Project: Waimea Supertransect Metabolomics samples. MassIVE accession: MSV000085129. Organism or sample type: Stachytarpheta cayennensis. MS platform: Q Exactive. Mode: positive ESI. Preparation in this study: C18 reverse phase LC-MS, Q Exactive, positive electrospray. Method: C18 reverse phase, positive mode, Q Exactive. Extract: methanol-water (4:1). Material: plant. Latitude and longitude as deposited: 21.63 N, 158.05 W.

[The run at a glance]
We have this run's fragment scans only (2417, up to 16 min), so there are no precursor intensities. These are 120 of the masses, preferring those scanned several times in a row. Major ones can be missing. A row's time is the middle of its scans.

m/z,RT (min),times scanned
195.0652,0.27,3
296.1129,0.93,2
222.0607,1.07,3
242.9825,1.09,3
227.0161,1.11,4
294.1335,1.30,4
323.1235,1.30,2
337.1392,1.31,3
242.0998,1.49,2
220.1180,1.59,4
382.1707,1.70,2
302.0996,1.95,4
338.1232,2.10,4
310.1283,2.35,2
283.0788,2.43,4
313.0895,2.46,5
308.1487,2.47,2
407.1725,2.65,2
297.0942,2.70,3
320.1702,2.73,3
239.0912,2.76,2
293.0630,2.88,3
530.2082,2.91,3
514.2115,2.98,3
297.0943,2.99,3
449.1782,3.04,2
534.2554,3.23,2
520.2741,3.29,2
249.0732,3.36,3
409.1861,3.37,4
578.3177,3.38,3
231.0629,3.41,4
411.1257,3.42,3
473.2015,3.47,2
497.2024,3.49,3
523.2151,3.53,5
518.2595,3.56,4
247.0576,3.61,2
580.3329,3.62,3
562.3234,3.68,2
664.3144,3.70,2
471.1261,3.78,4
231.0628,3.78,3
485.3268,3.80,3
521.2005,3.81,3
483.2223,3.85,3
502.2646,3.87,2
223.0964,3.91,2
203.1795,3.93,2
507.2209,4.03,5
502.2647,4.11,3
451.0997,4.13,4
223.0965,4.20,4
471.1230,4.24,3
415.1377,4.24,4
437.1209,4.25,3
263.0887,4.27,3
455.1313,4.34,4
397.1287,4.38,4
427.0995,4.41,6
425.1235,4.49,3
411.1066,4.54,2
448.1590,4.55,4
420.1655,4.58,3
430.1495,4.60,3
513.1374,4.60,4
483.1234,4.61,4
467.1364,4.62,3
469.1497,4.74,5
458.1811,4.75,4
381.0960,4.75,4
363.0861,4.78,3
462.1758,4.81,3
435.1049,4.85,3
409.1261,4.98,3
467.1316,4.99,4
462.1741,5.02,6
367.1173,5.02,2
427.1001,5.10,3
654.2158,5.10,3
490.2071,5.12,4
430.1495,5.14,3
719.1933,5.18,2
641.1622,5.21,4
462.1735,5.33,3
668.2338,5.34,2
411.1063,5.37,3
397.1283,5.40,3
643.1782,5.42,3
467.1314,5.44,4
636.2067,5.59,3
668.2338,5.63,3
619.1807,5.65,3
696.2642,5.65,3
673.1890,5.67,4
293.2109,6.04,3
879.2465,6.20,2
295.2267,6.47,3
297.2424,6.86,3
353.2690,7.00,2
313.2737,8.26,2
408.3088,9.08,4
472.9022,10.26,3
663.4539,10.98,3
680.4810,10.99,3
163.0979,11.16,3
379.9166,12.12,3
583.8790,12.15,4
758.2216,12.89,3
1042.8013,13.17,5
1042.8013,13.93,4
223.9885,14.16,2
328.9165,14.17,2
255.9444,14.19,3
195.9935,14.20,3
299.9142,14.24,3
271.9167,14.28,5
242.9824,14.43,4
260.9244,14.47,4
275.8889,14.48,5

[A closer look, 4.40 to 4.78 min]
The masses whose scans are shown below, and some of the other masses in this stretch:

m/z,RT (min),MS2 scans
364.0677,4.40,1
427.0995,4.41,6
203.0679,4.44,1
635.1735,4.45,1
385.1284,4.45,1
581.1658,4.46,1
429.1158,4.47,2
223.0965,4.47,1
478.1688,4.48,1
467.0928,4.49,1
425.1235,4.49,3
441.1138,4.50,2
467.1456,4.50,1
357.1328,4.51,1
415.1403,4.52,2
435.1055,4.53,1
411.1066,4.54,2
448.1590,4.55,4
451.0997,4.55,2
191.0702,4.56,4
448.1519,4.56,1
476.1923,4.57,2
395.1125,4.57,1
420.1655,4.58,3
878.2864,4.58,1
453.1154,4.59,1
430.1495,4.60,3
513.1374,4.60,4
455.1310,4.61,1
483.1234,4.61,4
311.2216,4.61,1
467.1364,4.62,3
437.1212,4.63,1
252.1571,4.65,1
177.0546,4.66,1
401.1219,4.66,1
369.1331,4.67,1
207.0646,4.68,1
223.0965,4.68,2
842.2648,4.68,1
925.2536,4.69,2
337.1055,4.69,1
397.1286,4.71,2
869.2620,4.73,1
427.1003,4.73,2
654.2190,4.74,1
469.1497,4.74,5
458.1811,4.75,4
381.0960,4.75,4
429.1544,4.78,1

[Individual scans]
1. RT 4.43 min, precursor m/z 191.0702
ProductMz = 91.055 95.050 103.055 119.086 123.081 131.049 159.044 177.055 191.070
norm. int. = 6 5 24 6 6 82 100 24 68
Ion formula C11H11O3+; adduct and structure open. (p = 1.00).
Assigned peaks:
- 191.070 C11H11O3+ precursor
- 177.055 C10H9O3+ (loss of CH2)
- 159.044 C10H7O2+ (loss of CH4O)
- 131.049 C9H7O+ (loss of C2H4O2)
- 119.086 C9H11+ (loss of C2O3)
- 103.055 C8H7+ (loss of C3H4O3)
- 95.050 C6H7O+ (loss of C5H4O2)
- 91.055 C7H7+ (loss of C4H4O3)

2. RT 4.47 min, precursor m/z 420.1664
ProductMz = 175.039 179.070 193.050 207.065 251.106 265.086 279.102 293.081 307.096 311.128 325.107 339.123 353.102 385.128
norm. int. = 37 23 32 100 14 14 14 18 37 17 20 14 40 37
C21H26NO8+; most likely C21H22O8 as [M+NH4]+. No structure assigned. (p = 0.99).
Assigned peaks:
- 353.102 C20H17O6+
- 339.123 C20H19O5+
- 311.128 C19H19O4+ (loss of C2H7NO4)
- 307.096 C19H15O4+
- 279.102 C18H15O3+
- 251.106 C17H15O2+ (loss of C4H11NO6)
- 207.065 C11H11O4+
- 193.050 C10H9O4+
- 179.070 C10H11O3+
- 175.039 C10H7O3+

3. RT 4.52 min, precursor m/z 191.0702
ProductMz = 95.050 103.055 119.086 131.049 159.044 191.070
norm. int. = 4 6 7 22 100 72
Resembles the [M+H-H2O]+ spectrum of Sinapyl alcohol (COc1cc(C=CCO)cc(OC)c1O, m/z 193.0859); the precursor differs by -H2. Ion formula C11H11O3+. Treat the relationship as a lead only.
Assigned peaks:
- 191.070 C11H11O3+ precursor
- 159.044 C10H7O2+ (loss of CH4O)
- 131.049 C9H7O+ (loss of C2H4O2)
- 119.086 C9H11+ (loss of C2O3)
- 103.055 C8H7+ (loss of C3H4O3)
- 95.050 C6H7O+ (loss of C5H4O2)

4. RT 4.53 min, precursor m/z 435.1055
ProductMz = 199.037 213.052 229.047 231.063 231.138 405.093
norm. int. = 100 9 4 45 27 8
C22H20NaO8+; most likely C22H20O8 as [M+Na]+. No structure assigned. (p = 0.74).
Assigned peaks:
- 231.063 C11H12NaO4+
- 229.047 C11H10NaO4+
- 213.052 C11H10NaO3+
- 199.037 C10H8NaO3+
Ranked candidates for C22H20O8 [M+Na]+:
- COC1CCC23Oc4cccc5c4C(Oc4ccc(O)c1c42)(O3)C(OC)C(O)C5=O (in silico): 11%
- something else: 89%

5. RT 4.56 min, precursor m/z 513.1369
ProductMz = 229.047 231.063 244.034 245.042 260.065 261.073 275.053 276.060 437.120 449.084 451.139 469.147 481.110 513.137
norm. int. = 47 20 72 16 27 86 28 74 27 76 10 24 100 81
C24H26NaO11+; most likely C24H26O11 as [M+Na]+. No structure assigned. (p = 0.88).
Assigned peaks:
- 513.137 C24H26NaO11+ precursor
- 481.110 C23H22NaO10+ (loss of CH4O)
- 469.147 C23H26NaO9+ (loss of CO2)
- 451.139 C23H24NaO8+ (loss of CH2O3)
- 276.060 C12H13NaO6+•
- 275.053 C12H12NaO6+
- 261.073 C12H14NaO5+
- 260.065 C12H13NaO5+•
- 245.042 C11H10NaO5+
- 244.034 C11H9NaO5+•
- 231.063 C11H12NaO4+
- 229.047 C11H10NaO4+

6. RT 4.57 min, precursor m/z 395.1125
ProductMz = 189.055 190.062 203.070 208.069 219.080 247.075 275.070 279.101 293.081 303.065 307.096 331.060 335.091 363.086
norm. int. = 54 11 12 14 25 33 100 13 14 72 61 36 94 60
Ion formula C22H19O7+; adduct and structure open. (p = 0.94).
Assigned peaks:
- 363.086 C21H15O6+ (loss of CH4O)
- 335.091 C20H15O5+ (loss of C2H4O2)
- 303.065 C19H11O4+ (loss of C3H8O3)
- 293.081 C18H13O4+ (loss of C4H6O3)
- 275.070 C18H11O3+ (loss of C4H8O4)
- 247.075 C17H11O2+ (loss of C5H8O5)
- 219.080 C16H11O+ (loss of C6H8O6)
- 203.070 C12H11O3+ (loss of C10H8O4)
- 190.062 C11H10O3+•
- 189.055 C11H9O3+

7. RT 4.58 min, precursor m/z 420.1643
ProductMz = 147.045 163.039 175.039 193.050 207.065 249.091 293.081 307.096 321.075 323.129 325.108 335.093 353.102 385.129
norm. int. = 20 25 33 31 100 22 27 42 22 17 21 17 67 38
C21H26NO8+; most likely C21H22O8 as [M+NH4]+. No structure assigned. (p = 0.99).
Assigned peaks:
- 385.129 C21H21O7+ (loss of H2O + NH3)
- 353.102 C20H17O6+
- 335.093 C20H15O5+
- 325.108 C19H17O5+
- 323.129 C20H19O4+
- 307.096 C19H15O4+
- 293.081 C18H13O4+
- 207.065 C11H11O4+
- 193.050 C10H9O4+
- 175.039 C10H7O3+
- 163.039 C9H7O3+
- 147.045 C9H7O2+

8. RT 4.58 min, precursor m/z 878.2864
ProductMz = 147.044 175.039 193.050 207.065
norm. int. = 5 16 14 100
Ion formula probably C44H48NO18+. This ion alone may not settle the call. (p = 0.75).
Assigned peaks:
- 207.065 C11H11O4+
- 193.050 C10H9O4+
- 175.039 C10H7O3+
- 147.044 C9H7O2+

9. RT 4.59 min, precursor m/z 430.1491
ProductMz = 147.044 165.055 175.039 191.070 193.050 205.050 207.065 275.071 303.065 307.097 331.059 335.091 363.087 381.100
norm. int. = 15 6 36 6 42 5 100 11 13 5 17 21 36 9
Comes out with scan 4, and the two masses fit one molecule, C22H20O8, as [M+Na]+ there and [M+NH4]+ here. That would make the ion C22H24NO8+.
Assigned peaks:
- 363.087 C21H15O6+
- 335.091 C20H15O5+
- 307.097 C19H15O4+ (loss of C3H9NO4)
- 303.065 C19H11O4+
- 207.065 C11H11O4+
- 205.050 C11H9O4+
- 193.050 C10H9O4+
- 191.070 C11H11O3+
- 175.039 C10H7O3+
- 165.055 C9H9O3+
- 147.044 C9H7O2+

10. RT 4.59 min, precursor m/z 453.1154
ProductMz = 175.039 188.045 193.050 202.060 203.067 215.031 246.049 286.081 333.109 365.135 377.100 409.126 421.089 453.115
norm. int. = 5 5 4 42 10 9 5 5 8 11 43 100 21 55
C22H22NaO9+; most likely C22H22O9 as [M+Na]+. No structure assigned. (p = 0.96).
Assigned peaks:
- 453.115 C22H22NaO9+ precursor
- 421.089 C21H18NaO8+ (loss of CH4O)
- 409.126 C21H22NaO7+ (loss of CO2)
- 377.100 C20H18NaO6+ (loss of C2H4O3)
- 215.031 C10H8NaO4+
- 202.060 C10H11NaO3+•
- 193.050 C10H9O4+
- 175.039 C10H7O3+

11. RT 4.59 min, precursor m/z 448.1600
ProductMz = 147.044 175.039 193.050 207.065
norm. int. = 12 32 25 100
Comes out with scan 10, and the two masses fit one molecule, C22H22O9, as [M+Na]+ there and [M+NH4]+ here. The ion is then C22H26NO9+.
Assigned peaks:
- 207.065 C11H11O4+
- 193.050 C10H9O4+
- 175.039 C10H7O3+
- 147.044 C9H7O2+

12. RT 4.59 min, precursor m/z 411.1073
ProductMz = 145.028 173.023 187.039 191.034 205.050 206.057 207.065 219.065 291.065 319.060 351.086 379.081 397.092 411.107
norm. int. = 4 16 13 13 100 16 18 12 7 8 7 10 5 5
Ion formula probably C22H19O8+. (p = 0.52).
Assigned peaks:
- 411.107 C22H19O8+ precursor
- 397.092 C21H17O8+ (loss of CH2)
- 379.081 C21H15O7+ (loss of CH4O)
- 351.086 C20H15O6+ (loss of C2H4O2)
- 319.060 C19H11O5+ (loss of C3H8O3)
- 291.065 C18H11O4+ (loss of C4H8O4)
- 219.065 C12H11O4+ (loss of C10H8O4)
- 207.065 C11H11O4+
- 206.057 C11H10O4+•
- 205.050 C11H9O4+
- 191.034 C10H7O4+
- 187.039 C11H7O3+
- 145.028 C9H5O2+

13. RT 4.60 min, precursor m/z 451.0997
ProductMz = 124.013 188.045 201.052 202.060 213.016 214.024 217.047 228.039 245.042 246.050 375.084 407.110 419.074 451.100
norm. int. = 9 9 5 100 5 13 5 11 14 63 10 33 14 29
C22H20NaO9+; most likely C22H20O9 as [M+Na]+. No structure assigned. (p = 0.73).
Assigned peaks:
- 451.100 C22H20NaO9+ precursor
- 419.074 C21H16NaO8+ (loss of CH4O)
- 407.110 C21H20NaO7+ (loss of CO2)
- 375.084 C20H16NaO6+ (loss of C2H4O3)
- 246.050 C11H11NaO5+•
- 245.042 C11H10NaO5+
- 228.039 C11H9NaO4+•
- 217.047 C10H10NaO4+
- 214.024 C10H7NaO4+•
- 213.016 C10H6NaO4+
- 202.060 C10H11NaO3+•
- 201.052 C10H10NaO3+

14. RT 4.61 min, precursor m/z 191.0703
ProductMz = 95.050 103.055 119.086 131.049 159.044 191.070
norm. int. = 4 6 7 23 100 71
Level 3: related to the [M+H-H2O]+ ion of Sinapyl alcohol, COc1cc(C=CCO)cc(OC)c1O, with -H2 (-2.0157 Da). Ion formula C11H11O3+. The link is tentative.
Assigned peaks:
- 191.070 C11H11O3+ precursor
- 159.044 C10H7O2+ (loss of CH4O)
- 131.049 C9H7O+ (loss of C2H4O2)
- 119.086 C9H11+ (loss of C2O3)
- 103.055 C8H7+ (loss of C3H4O3)
- 95.050 C6H7O+ (loss of C5H4O2)

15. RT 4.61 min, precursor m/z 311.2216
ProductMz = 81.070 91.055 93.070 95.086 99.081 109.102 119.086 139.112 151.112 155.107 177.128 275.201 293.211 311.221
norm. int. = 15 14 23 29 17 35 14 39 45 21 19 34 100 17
Ion formula C18H31O4+; adduct and structure open. (p = 1.00).
Assigned peaks:
- 311.221 C18H31O4+ precursor
- 293.211 C18H29O3+ (loss of H2O)
- 275.201 C18H27O2+ (loss of 2 H2O)
- 177.128 C12H17O+ (loss of C6H14O3)
- 155.107 C9H15O2+ (loss of C9H16O2)
- 151.112 C10H15O+ (loss of C8H16O3)
- 139.112 C9H15O+ (loss of C9H16O3)
- 119.086 C9H11+ (loss of C9H20O4)
- 109.102 C8H13+
- 99.081 C6H11O+
- 95.086 C7H11+
- 93.070 C7H9+
- 91.055 C7H7+
- 81.070 C6H9+

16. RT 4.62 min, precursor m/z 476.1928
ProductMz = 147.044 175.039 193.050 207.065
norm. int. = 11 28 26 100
Tentative formulas, best first: C24H30NO9+, score 0.09. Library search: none.

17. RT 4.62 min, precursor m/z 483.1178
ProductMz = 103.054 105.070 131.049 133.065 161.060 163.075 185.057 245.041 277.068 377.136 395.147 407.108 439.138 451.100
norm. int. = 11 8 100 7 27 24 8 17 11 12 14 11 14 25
By mass alone: 105.070 C8H9+, 103.054 C8H7+. No formula scored well. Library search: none.

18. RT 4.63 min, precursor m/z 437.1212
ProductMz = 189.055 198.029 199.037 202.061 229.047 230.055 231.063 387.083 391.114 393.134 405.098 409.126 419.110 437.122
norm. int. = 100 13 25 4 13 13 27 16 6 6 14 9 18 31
C22H22NaO8+; most likely C22H22O8 as [M+Na]+. No structure assigned. (p = 0.93).
Assigned peaks:
- 437.122 C22H22NaO8+ precursor
- 419.110 C22H20NaO7+ (loss of H2O)
- 409.126 C21H22NaO7+ (loss of CO)
- 231.063 C11H12NaO4+
- 230.055 C11H11NaO4+•
- 229.047 C11H10NaO4+
- 199.037 C10H8NaO3+
- 198.029 C10H7NaO3+•
- 189.055 C11H9O3+

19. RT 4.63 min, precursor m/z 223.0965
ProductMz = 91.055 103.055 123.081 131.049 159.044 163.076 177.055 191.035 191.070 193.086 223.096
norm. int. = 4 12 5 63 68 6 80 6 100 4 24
C12H15O4+; most likely C12H14O4 as [M+H]+. No structure assigned. (p = 0.90).
Assigned peaks:
- 223.096 C12H15O4+ precursor
- 193.086 C11H13O3+ (loss of CH2O)
- 191.070 C11H11O3+ (loss of CH4O)
- 177.055 C10H9O3+ (loss of C2H6O)
- 163.076 C10H11O2+ (loss of C2H4O2)
- 159.044 C10H7O2+
- 131.049 C9H7O+ (loss of C3H8O3)
- 123.081 C8H11O+ (loss of C4H4O3)
- 103.055 C8H7+ (loss of C4H8O4)
- 91.055 C7H7+ (loss of C5H8O4)
Ranked candidates for C12H14O4 [M+H]+:
- dimethyl 2-benzylpropanedioate, COC(=O)C(Cc1ccccc1)C(=O)OC: 6%
- dimethyl 3,3a,6,6a-tetrahydropentalene-1,4-dicarboxylate, COC(=O)C1=CCC2C(C(=O)OC)=CCC12: 4%
- something else: 90%

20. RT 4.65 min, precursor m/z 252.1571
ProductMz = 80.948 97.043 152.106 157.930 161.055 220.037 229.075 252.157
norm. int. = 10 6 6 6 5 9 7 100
Ion formula C12H23NNaO3+; adduct and structure open. This ion alone may not settle the call.

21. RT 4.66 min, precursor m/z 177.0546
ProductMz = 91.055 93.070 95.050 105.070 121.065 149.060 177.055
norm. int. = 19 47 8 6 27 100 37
Ion formula C10H9O3+; adduct and structure open. (p = 1.00). Class: Benzofurans.
Assigned peaks:
- 177.055 C10H9O3+ precursor
- 149.060 C9H9O2+ (loss of CO)
- 121.065 C8H9O+ (loss of C2O2)
- 105.070 C8H9+ (loss of C2O3)
- 95.050 C6H7O+ (loss of C4H2O2)
- 93.070 C7H9+ (loss of C3O3)
- 91.055 C7H7+ (loss of C3H2O3)

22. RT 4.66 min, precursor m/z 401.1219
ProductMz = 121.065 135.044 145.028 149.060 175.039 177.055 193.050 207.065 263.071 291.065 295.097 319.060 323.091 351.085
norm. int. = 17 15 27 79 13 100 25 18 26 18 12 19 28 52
C21H21O8+; most likely C21H20O8 as [M+H]+. No structure assigned. (p = 0.71).
Assigned peaks:
- 323.091 C19H15O5+ (loss of C2H6O3)
- 319.060 C19H11O5+
- 295.097 C18H15O4+ (loss of C3H6O4)
- 291.065 C18H11O4+
- 263.071 C17H11O3+ (loss of C4H10O5)
- 207.065 C11H11O4+ (loss of C10H10O4)
- 193.050 C10H9O4+
- 177.055 C10H9O3+
- 175.039 C10H7O3+
- 149.060 C9H9O2+
- 145.028 C9H5O2+
- 135.044 C8H7O2+
- 121.065 C8H9O+

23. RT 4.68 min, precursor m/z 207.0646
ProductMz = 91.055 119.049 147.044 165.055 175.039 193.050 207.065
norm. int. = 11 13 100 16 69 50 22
Ion formula C11H11O4+; adduct and structure open. (p = 1.00).
Assigned peaks:
- 207.065 C11H11O4+ precursor
- 193.050 C10H9O4+ (loss of CH2)
- 175.039 C10H7O3+ (loss of CH4O)
- 165.055 C9H9O3+ (loss of C2H2O)
- 147.044 C9H7O2+ (loss of C2H4O2)
- 119.049 C8H7O+ (loss of C3H4O3)
- 91.055 C7H7+ (loss of C4H4O4)

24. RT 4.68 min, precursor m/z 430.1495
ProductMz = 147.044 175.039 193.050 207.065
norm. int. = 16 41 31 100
Comes out with scan 4, and the two masses fit one molecule, C22H20O8, as [M+Na]+ there and [M+NH4]+ here. The ion is then C22H24NO8+.
Assigned peaks:
- 207.065 C11H11O4+
- 193.050 C10H9O4+
- 175.039 C10H7O3+
- 147.044 C9H7O2+

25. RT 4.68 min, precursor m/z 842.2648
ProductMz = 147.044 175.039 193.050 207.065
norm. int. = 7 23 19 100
Ion formula probably C44H44NO16+. This ion alone may not settle the call. (p = 0.78).
Assigned peaks:
- 207.065 C11H11O4+
- 193.050 C10H9O4+
- 175.039 C10H7O3+
- 147.044 C9H7O2+

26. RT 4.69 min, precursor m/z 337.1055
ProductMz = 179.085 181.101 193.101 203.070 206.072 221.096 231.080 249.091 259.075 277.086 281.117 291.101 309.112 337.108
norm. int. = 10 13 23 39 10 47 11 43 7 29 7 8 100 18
Ion formula probably C20H17O5+. (p = 0.66).
Assigned peaks:
- 337.108 C20H17O5+ precursor
- 309.112 C19H17O4+ (loss of CO)
- 281.117 C18H17O3+ (loss of C2O2)
- 277.086 C18H13O3+ (loss of C2H4O2)
- 259.075 C18H11O2+ (loss of C2H6O3)
- 249.091 C17H13O2+ (loss of C3H4O3)
- 231.080 C17H11O+ (loss of C3H6O4)
- 221.096 C16H13O+ (loss of C4H4O4)
- 203.070 C12H11O3+ (loss of C8H6O2)
- 193.101 C15H13+ (loss of C5H4O5)
- 181.101 C14H13+ (loss of C6H4O5)
- 179.085 C14H11+ (loss of C6H6O5)

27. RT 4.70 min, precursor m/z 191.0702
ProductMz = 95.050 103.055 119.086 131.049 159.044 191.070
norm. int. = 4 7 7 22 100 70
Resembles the [M+H-H2O]+ spectrum of Sinapyl alcohol (COc1cc(C=CCO)cc(OC)c1O, m/z 193.0859); the precursor differs by -H2. Ion formula C11H11O3+. Treat the relationship as a lead only.
Assigned peaks:
- 191.070 C11H11O3+ precursor
- 159.044 C10H7O2+ (loss of CH4O)
- 131.049 C9H7O+ (loss of C2H4O2)
- 119.086 C9H11+ (loss of C2O3)
- 103.055 C8H7+ (loss of C3H4O3)
- 95.050 C6H7O+ (loss of C5H4O2)

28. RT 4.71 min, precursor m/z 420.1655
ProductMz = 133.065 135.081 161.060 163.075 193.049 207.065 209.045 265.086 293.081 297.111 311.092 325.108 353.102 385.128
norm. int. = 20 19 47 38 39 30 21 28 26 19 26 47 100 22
C21H26NO8+; most likely C21H22O8 as [M+NH4]+. No structure assigned. (p = 0.99).
Assigned peaks:
- 353.102 C20H17O6+
- 325.108 C19H17O5+
- 311.092 C18H15O5+
- 293.081 C18H13O4+
- 209.045 C10H9O5+
- 207.065 C11H11O4+
- 193.049 C10H9O4+
- 163.075 C10H11O2+
- 161.060 C10H9O2+
- 135.081 C9H11O+
- 133.065 C9H9O+

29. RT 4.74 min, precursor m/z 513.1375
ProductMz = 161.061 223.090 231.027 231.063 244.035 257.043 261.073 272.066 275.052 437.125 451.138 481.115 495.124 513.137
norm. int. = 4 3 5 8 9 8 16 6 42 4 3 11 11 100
Ion formula C24H26NaO11+; adduct and structure open. (p = 0.94).
Assigned peaks:
- 513.137 C24H26NaO11+ precursor
- 451.138 C23H24NaO8+ (loss of CH2O3)
- 437.125 C24H21O8+
- 275.052 C12H12NaO6+
- 272.066 C13H13NaO5+•
- 261.073 C12H14NaO5+
- 257.043 C12H10NaO5+
- 244.035 C11H9NaO5+•
- 231.063 C11H12NaO4+
- 231.027 C10H8NaO5+
- 161.061 C10H9O2+

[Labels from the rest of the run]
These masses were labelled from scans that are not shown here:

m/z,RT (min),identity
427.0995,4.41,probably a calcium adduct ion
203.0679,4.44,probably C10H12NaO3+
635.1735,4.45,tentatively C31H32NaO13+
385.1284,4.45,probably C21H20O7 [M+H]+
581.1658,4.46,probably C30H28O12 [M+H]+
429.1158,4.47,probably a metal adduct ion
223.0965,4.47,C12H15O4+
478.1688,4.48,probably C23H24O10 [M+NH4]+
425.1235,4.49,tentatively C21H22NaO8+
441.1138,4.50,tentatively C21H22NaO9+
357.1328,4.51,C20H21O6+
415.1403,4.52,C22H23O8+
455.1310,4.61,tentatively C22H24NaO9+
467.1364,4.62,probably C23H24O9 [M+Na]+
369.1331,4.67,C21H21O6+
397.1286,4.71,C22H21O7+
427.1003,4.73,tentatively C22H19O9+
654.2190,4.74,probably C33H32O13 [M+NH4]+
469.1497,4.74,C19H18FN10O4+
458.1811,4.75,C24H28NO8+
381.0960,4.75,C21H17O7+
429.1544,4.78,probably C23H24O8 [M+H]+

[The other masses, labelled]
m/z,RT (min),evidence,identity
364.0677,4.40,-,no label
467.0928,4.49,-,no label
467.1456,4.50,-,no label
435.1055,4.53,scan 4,probably C22H20O8 [M+Na]+
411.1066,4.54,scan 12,tentatively C22H19O8+
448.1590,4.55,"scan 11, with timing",probably [M+NH4]+ of the molecule that gives 453.1154 (C22H22O9)
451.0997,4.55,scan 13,probably C22H20O9 [M+Na]+
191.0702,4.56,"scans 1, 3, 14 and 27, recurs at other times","C11H11O3+ (perhaps background, or a peak's tail)"
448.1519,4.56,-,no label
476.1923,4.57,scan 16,no label
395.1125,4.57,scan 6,C22H19O7+
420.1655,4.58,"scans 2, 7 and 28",probably C21H22O8 [M+NH4]+
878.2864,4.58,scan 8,tentatively C44H48NO18+
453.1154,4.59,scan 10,probably C22H22O9 [M+Na]+
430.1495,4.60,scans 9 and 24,C22H24NO8+
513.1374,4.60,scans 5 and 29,probably C24H26O11 [M+Na]+
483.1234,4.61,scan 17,no label
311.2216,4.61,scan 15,C18H31O4+
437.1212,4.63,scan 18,probably C22H22O8 [M+Na]+
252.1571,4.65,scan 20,probably C12H23NNaO3+
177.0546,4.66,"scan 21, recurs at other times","C10H9O3+ (perhaps background, or a peak's tail)"
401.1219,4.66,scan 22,probably C21H20O8 [M+H]+
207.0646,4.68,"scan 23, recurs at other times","C11H11O4+ (perhaps background, or a peak's tail)"
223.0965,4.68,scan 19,probably C12H14O4 [M+H]+
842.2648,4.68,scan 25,tentatively C44H44NO16+
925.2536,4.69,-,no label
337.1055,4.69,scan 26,tentatively C20H17O5+
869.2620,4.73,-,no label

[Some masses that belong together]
- At 4.59 min, 2 masses probably come from one molecule, C22H22O9: 453.1154 [M+Na]+ and 448.1590 [M+NH4]+.